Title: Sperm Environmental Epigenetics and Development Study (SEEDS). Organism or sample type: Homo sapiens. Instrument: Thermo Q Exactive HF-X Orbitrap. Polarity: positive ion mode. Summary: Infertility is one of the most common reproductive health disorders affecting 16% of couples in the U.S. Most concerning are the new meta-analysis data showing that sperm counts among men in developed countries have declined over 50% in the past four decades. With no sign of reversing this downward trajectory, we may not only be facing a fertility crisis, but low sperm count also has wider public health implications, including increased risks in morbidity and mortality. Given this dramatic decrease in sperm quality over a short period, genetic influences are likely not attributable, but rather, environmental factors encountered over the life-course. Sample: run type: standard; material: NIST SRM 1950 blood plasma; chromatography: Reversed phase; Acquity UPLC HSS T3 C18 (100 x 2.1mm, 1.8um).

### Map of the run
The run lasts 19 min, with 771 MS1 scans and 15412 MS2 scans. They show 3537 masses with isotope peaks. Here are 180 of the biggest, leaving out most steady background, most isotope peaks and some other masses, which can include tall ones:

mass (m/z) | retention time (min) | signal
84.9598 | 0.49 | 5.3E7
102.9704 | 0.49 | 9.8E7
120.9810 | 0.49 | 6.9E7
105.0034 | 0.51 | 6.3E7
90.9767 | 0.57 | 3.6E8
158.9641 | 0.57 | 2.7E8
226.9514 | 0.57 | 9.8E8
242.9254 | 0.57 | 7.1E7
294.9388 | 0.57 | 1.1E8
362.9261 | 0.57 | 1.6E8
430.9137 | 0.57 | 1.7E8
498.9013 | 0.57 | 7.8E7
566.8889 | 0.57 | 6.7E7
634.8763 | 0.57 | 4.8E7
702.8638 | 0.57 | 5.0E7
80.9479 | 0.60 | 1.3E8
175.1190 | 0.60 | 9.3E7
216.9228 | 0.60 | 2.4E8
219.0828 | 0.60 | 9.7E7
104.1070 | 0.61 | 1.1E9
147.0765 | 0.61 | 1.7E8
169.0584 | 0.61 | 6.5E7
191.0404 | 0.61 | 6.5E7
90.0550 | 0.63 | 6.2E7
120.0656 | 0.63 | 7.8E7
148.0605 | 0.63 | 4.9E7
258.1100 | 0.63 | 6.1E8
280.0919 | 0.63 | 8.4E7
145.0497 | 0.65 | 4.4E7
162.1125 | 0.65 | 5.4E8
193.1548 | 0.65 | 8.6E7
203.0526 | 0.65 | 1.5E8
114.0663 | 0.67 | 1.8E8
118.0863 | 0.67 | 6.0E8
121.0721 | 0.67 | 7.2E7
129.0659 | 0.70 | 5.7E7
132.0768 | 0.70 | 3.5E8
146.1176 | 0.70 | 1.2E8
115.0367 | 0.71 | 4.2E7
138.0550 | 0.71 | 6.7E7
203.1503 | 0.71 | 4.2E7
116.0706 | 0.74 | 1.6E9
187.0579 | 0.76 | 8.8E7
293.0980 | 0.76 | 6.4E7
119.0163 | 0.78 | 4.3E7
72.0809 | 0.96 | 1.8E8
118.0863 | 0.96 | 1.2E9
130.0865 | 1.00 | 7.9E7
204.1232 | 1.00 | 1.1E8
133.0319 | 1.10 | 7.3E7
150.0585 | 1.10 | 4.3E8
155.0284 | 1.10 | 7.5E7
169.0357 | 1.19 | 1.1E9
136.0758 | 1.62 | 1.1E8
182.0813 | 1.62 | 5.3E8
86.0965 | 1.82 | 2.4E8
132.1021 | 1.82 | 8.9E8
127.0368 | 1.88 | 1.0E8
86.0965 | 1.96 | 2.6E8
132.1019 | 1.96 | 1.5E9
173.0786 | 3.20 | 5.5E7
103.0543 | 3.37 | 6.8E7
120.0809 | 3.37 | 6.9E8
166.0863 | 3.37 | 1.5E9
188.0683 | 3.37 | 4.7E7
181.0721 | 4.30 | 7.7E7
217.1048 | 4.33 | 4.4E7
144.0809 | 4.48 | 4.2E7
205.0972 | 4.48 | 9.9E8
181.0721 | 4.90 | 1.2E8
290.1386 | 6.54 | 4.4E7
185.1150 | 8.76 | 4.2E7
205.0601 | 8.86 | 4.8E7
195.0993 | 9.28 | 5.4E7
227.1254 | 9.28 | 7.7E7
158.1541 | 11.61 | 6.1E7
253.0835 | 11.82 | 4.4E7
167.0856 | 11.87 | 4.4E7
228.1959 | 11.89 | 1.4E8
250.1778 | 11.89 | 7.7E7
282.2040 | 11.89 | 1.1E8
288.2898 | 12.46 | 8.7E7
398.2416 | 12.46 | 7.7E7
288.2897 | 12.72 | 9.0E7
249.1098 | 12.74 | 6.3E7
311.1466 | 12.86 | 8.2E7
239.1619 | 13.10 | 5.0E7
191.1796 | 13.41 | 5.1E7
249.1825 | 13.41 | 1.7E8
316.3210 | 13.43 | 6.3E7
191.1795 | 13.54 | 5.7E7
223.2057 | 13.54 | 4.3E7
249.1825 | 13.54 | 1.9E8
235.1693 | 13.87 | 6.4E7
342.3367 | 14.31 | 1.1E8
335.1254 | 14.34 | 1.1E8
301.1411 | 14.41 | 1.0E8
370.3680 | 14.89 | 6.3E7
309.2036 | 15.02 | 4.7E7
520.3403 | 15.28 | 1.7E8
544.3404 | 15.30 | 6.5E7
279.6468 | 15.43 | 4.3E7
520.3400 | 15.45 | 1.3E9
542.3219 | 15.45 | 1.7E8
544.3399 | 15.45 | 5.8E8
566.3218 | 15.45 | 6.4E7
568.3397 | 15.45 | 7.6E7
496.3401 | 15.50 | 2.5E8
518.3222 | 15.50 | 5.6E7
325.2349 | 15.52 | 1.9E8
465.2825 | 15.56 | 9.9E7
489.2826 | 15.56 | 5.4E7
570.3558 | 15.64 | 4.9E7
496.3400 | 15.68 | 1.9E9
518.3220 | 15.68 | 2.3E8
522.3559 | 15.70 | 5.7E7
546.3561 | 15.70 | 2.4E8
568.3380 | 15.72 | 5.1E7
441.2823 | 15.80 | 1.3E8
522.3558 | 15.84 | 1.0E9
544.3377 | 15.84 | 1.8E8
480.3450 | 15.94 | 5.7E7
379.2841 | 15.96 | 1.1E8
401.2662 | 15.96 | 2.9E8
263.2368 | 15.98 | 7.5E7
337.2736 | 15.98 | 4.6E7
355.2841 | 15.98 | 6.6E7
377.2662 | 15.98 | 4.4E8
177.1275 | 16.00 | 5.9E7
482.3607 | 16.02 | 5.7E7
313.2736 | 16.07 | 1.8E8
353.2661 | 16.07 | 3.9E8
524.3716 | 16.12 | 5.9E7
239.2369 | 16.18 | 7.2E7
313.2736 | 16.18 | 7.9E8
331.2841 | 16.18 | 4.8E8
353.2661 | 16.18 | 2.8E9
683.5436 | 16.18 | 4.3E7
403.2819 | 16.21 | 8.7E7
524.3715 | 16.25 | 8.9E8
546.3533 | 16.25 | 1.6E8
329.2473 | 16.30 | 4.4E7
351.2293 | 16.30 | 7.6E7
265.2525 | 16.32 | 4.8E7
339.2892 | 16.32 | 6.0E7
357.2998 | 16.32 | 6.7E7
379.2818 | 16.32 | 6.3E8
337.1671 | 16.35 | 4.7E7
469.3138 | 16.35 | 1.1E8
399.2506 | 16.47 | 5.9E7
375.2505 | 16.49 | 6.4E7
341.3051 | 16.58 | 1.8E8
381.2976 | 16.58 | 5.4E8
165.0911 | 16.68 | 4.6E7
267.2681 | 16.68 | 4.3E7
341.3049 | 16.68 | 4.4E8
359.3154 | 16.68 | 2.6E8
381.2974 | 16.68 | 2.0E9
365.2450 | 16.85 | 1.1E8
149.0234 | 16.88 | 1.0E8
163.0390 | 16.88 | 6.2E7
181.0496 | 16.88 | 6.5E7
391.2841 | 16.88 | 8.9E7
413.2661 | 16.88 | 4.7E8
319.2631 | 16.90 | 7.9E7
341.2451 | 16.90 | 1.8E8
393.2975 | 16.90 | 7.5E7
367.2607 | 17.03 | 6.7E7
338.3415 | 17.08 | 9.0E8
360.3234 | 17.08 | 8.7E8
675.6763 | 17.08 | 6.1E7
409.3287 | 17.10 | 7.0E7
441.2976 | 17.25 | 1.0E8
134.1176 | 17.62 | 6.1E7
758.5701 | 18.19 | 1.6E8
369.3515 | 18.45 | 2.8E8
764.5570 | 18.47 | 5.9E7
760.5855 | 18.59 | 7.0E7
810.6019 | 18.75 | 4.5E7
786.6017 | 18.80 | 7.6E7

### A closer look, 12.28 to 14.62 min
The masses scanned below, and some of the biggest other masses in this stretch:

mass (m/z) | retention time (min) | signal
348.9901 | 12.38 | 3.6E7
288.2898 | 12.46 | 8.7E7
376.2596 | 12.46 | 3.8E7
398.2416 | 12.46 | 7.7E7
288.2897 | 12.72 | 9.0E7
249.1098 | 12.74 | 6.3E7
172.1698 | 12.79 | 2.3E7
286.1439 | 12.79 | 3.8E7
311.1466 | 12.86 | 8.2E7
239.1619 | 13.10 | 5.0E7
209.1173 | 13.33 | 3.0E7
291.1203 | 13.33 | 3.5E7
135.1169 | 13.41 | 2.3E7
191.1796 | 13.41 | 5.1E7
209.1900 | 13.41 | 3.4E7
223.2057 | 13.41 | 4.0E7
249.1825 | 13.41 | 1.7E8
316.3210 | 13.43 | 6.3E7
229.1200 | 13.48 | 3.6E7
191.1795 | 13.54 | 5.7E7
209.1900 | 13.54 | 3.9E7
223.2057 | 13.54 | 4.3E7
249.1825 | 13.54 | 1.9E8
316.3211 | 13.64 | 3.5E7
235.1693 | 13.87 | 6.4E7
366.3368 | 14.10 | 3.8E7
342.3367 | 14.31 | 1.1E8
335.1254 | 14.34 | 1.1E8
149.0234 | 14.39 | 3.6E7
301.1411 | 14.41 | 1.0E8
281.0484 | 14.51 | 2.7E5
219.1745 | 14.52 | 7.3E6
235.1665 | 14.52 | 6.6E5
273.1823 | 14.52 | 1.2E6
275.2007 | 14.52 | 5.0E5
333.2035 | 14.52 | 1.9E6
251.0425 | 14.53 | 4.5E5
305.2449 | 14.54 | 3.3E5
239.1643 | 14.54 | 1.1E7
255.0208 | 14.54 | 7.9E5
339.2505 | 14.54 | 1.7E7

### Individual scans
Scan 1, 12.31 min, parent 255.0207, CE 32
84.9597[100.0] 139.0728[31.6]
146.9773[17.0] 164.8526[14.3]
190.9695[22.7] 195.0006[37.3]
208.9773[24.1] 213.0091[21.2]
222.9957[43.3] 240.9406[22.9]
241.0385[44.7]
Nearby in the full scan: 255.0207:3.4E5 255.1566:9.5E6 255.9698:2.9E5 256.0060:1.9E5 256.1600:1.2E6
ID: Losses from the precursor: CH4O to 222.9957, C2H4O2 to 195.0006. The spectrum may be mixed.

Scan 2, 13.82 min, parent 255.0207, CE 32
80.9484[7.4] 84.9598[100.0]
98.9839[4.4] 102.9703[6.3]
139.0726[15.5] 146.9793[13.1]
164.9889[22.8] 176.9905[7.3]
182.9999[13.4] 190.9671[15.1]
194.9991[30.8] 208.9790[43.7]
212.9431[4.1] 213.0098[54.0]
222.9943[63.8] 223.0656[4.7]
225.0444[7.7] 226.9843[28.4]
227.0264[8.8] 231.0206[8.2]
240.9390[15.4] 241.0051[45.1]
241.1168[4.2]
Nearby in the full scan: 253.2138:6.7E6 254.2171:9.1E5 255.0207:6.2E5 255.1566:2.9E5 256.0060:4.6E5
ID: Likely calcium adduct ion: CaC6H15O6S+. Estimated probability 0.57.

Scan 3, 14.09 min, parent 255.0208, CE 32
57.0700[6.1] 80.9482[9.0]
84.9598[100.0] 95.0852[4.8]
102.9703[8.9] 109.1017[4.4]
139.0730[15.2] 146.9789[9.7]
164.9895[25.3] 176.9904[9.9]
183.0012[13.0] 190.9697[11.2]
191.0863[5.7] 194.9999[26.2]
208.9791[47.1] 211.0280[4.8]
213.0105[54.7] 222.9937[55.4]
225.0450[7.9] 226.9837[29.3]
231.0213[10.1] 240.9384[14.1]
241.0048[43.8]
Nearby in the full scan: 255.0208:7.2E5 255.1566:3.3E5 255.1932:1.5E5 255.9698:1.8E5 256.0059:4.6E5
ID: Likely calcium adduct ion: CaC6H15O6S+. Estimated probability 0.57.

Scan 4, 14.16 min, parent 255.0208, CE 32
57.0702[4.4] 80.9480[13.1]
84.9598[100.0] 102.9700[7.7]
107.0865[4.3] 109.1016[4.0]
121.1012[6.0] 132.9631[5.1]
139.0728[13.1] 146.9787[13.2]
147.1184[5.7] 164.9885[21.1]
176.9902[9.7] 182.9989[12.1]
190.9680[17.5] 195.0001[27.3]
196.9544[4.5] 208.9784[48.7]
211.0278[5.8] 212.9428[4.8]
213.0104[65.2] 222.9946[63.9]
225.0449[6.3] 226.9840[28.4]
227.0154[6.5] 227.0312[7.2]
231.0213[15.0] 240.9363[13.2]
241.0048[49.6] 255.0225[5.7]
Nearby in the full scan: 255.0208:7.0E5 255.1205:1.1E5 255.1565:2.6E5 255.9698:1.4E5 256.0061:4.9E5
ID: Likely calcium adduct ion: CaC6H15O6S+. Estimated probability 0.57.

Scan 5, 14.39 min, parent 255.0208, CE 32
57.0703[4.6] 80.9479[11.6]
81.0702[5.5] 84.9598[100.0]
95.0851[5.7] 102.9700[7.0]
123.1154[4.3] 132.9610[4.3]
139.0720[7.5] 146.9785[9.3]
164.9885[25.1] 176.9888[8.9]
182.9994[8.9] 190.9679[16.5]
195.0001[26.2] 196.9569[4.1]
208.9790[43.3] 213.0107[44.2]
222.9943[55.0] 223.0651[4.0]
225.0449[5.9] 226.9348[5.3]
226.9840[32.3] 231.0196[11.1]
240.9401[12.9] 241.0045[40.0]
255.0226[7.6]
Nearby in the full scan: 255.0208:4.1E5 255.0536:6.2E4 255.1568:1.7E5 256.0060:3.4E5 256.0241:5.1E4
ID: Likely calcium adduct ion: CaC6H15O6S+. Estimated probability 0.57.

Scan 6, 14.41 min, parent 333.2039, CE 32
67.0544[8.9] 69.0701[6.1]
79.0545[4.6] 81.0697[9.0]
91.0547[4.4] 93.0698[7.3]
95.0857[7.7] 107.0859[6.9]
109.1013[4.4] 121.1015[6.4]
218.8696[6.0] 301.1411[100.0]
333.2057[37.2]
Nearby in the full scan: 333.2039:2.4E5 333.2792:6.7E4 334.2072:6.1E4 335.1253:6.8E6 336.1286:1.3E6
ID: Ion formula probably C18H30NaO4+. Another ion of the same compound would help confirm this. Some main peaks are unassigned, so the spectrum may be mixed.

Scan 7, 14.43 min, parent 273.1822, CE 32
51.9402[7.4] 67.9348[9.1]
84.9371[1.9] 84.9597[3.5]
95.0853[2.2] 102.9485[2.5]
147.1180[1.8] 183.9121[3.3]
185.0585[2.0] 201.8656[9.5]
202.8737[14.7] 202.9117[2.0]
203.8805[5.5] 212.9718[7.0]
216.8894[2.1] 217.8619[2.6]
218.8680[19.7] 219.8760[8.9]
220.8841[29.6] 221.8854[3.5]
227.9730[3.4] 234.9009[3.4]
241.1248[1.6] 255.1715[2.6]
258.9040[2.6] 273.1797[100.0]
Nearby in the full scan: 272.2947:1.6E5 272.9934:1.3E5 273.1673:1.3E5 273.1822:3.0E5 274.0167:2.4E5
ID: Reads as inorganic or metal-containing ion. Estimated probability 0.80. The spectrum may be mixed.

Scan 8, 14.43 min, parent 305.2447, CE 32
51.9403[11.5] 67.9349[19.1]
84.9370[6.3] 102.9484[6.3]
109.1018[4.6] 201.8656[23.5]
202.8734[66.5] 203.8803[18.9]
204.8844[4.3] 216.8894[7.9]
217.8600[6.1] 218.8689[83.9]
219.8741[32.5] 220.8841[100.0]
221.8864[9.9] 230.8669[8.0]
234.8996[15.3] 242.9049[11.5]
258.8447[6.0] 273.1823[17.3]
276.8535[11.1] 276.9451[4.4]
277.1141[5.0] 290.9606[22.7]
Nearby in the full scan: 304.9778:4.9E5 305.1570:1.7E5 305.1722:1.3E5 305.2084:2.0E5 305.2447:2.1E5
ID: The ion is C18H34NaO2+. Another ion of the same compound would help confirm this. Some main peaks are unassigned, so the spectrum may be mixed. The spectrum may be mixed.

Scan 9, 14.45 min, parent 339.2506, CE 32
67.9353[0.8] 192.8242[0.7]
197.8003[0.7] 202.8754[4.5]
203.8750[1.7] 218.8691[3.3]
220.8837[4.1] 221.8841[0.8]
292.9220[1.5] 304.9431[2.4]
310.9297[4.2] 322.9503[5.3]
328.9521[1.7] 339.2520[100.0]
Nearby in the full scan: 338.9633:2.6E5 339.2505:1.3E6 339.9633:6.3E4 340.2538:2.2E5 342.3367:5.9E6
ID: The ion is C18H36NaO4+. Another ion of the same compound would help confirm this.

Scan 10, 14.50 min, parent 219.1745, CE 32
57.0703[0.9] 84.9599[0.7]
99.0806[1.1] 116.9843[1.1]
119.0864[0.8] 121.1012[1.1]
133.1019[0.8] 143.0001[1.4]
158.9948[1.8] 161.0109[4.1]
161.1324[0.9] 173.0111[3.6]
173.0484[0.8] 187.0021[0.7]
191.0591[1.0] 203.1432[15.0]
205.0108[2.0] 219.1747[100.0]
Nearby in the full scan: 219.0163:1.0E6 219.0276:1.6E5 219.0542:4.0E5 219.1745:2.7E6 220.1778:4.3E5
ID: Ion C15H23O+, likely [M+H]+ of C15H22O; structure open. Estimated probability 0.85.
Peak assignments: 57.0703 C4H9+ | 99.0806 C6H11O+ | 119.0864 C9H11+ | 121.1012 C9H13+ (C6H10O lost) | 133.1019 C10H13+ (C5H10O lost) | 161.1324 C12H17+ (C3H6O lost) | 203.1432 C14H19O+ (CH4 lost) | 219.1747 C15H23O+ (precursor)

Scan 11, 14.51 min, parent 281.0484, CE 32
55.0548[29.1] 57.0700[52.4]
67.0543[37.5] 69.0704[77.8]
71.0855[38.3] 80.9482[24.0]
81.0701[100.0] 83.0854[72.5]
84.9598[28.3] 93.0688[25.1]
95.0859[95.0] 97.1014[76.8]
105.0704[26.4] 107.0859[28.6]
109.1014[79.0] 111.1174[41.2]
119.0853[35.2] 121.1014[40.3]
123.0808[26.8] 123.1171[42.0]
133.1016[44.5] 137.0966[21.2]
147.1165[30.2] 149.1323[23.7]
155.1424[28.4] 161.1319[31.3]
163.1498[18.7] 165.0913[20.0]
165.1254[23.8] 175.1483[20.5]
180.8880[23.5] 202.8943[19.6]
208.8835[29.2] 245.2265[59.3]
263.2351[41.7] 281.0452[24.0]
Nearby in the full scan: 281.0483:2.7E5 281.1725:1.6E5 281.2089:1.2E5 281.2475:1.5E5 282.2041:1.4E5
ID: Fragments with one fitting formula: 123.0808 C8H11O+, 119.0853 C9H11+, 107.0859 C8H11+, 105.0704 C8H9+, 95.0859 C7H11+, 81.0701 C6H9+, 71.0855 C5H11+, 69.0704 C5H9+, 67.0543 C5H7+, 57.0700 C4H9+, 55.0548 C4H7+. The spectrum may be mixed.

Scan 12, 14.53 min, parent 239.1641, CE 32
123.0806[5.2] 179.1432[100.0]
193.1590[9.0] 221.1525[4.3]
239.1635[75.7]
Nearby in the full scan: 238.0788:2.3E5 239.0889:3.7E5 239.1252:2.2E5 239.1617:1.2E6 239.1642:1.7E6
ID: [M+H]+ of C14H22O3; a weak lead is 3,4-Dimethyl-5-pentyl-2-furanpropanoic acid, CCCCCc1oc(CCC(=O)O)c(C)c1C or something close to it. Estimated probability 0.56. The spectrum may be mixed.
Possible structures for C14H22O3 [M+H]+ (probability): 3,4-Dimethyl-5-pentyl-2-furanpropanoic acid, CCCCCc1oc(CCC(=O)O)c(C)c1C, p=43% | something else, p=57%
Peak assignments: 123.0806 C8H11O+ | 179.1432 C12H19O+ (C2H4O2 lost) | 193.1590 C13H21O+ (CH2O2 lost) | 239.1635 C14H23O3+ (precursor)

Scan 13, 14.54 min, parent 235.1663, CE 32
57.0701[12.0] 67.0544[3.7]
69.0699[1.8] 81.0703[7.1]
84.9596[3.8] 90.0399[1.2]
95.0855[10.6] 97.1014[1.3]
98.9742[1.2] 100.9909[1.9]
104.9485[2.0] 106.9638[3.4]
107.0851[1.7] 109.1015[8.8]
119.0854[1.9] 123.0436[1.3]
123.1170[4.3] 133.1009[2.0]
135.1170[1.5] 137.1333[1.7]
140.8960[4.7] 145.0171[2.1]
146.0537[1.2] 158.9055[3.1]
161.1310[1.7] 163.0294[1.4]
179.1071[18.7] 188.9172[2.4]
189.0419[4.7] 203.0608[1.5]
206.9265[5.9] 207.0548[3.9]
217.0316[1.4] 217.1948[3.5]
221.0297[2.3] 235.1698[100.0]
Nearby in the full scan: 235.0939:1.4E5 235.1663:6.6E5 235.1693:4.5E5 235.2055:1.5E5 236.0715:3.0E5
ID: Fragments with one fitting formula: 123.1170 C9H15+, 109.1015 C8H13+, 97.1014 C7H13+, 95.0855 C7H11+, 81.0703 C6H9+, 69.0699 C5H9+, 67.0544 C5H7+, 57.0701 C4H9+. The spectrum may be mixed.

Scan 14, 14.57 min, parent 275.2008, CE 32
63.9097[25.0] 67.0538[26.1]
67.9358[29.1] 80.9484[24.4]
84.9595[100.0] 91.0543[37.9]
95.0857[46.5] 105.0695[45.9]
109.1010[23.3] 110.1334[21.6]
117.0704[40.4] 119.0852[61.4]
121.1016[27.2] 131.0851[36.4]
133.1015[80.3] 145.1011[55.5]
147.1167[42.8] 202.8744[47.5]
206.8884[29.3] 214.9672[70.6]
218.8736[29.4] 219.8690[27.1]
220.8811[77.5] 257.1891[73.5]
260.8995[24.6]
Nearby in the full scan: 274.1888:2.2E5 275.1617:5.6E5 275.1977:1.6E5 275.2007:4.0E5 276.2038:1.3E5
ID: The ion is C18H27O2+. The spectrum may be mixed.

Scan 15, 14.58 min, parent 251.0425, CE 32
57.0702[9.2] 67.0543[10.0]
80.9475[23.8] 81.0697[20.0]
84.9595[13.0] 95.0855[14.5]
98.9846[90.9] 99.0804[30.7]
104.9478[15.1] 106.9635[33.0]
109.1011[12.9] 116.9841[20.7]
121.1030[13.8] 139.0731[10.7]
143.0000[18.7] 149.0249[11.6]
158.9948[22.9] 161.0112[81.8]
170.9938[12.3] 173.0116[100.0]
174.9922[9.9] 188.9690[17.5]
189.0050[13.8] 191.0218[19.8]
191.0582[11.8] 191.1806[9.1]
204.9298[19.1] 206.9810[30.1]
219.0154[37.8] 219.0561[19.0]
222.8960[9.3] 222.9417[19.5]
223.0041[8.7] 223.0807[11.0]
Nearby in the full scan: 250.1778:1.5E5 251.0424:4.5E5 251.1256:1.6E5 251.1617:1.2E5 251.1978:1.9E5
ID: Reads as metal adduct ion. Estimated probability 0.53. The spectrum may be mixed.

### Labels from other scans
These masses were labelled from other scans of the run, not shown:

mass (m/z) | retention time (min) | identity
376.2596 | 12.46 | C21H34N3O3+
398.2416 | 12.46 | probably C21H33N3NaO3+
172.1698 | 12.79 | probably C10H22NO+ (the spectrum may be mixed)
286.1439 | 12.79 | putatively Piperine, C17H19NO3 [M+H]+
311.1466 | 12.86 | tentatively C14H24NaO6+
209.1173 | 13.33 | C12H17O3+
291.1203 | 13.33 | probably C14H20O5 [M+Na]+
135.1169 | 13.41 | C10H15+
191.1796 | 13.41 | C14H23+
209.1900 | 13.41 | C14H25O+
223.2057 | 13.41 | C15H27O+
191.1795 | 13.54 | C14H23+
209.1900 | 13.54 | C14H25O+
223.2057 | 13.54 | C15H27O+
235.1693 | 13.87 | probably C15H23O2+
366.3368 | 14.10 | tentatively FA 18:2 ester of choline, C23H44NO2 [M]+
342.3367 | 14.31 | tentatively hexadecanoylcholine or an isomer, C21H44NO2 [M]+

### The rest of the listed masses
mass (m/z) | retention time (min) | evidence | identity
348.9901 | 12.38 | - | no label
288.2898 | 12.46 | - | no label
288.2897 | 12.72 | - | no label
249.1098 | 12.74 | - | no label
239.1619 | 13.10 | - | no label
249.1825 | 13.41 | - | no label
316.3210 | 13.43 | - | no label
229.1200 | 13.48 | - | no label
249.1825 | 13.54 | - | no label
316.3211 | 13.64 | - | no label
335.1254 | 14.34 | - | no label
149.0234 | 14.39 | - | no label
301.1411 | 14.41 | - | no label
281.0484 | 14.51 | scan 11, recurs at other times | no label (perhaps background, or a peak's tail)
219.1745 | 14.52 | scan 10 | probably C15H22O [M+H]+
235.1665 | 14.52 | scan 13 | no label
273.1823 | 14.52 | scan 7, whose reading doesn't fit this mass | no label
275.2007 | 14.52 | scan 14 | probably C18H27O2+ (the spectrum may be mixed)
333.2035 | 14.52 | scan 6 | tentatively C18H30NaO4+ (the spectrum may be mixed)
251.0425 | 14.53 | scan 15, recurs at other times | probably a metal adduct ion (perhaps background, or a peak's tail)
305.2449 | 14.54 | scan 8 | probably C18H34NaO2+ (the spectrum may be mixed)
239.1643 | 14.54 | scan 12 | tentatively 3,4-Dimethyl-5-pentyl-2-furanpropanoic acid or an isomer, C14H22O3 [M+H]+ (the spectrum may be mixed)
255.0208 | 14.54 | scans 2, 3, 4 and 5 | probably a calcium adduct ion
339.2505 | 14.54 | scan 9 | probably C18H36NaO4+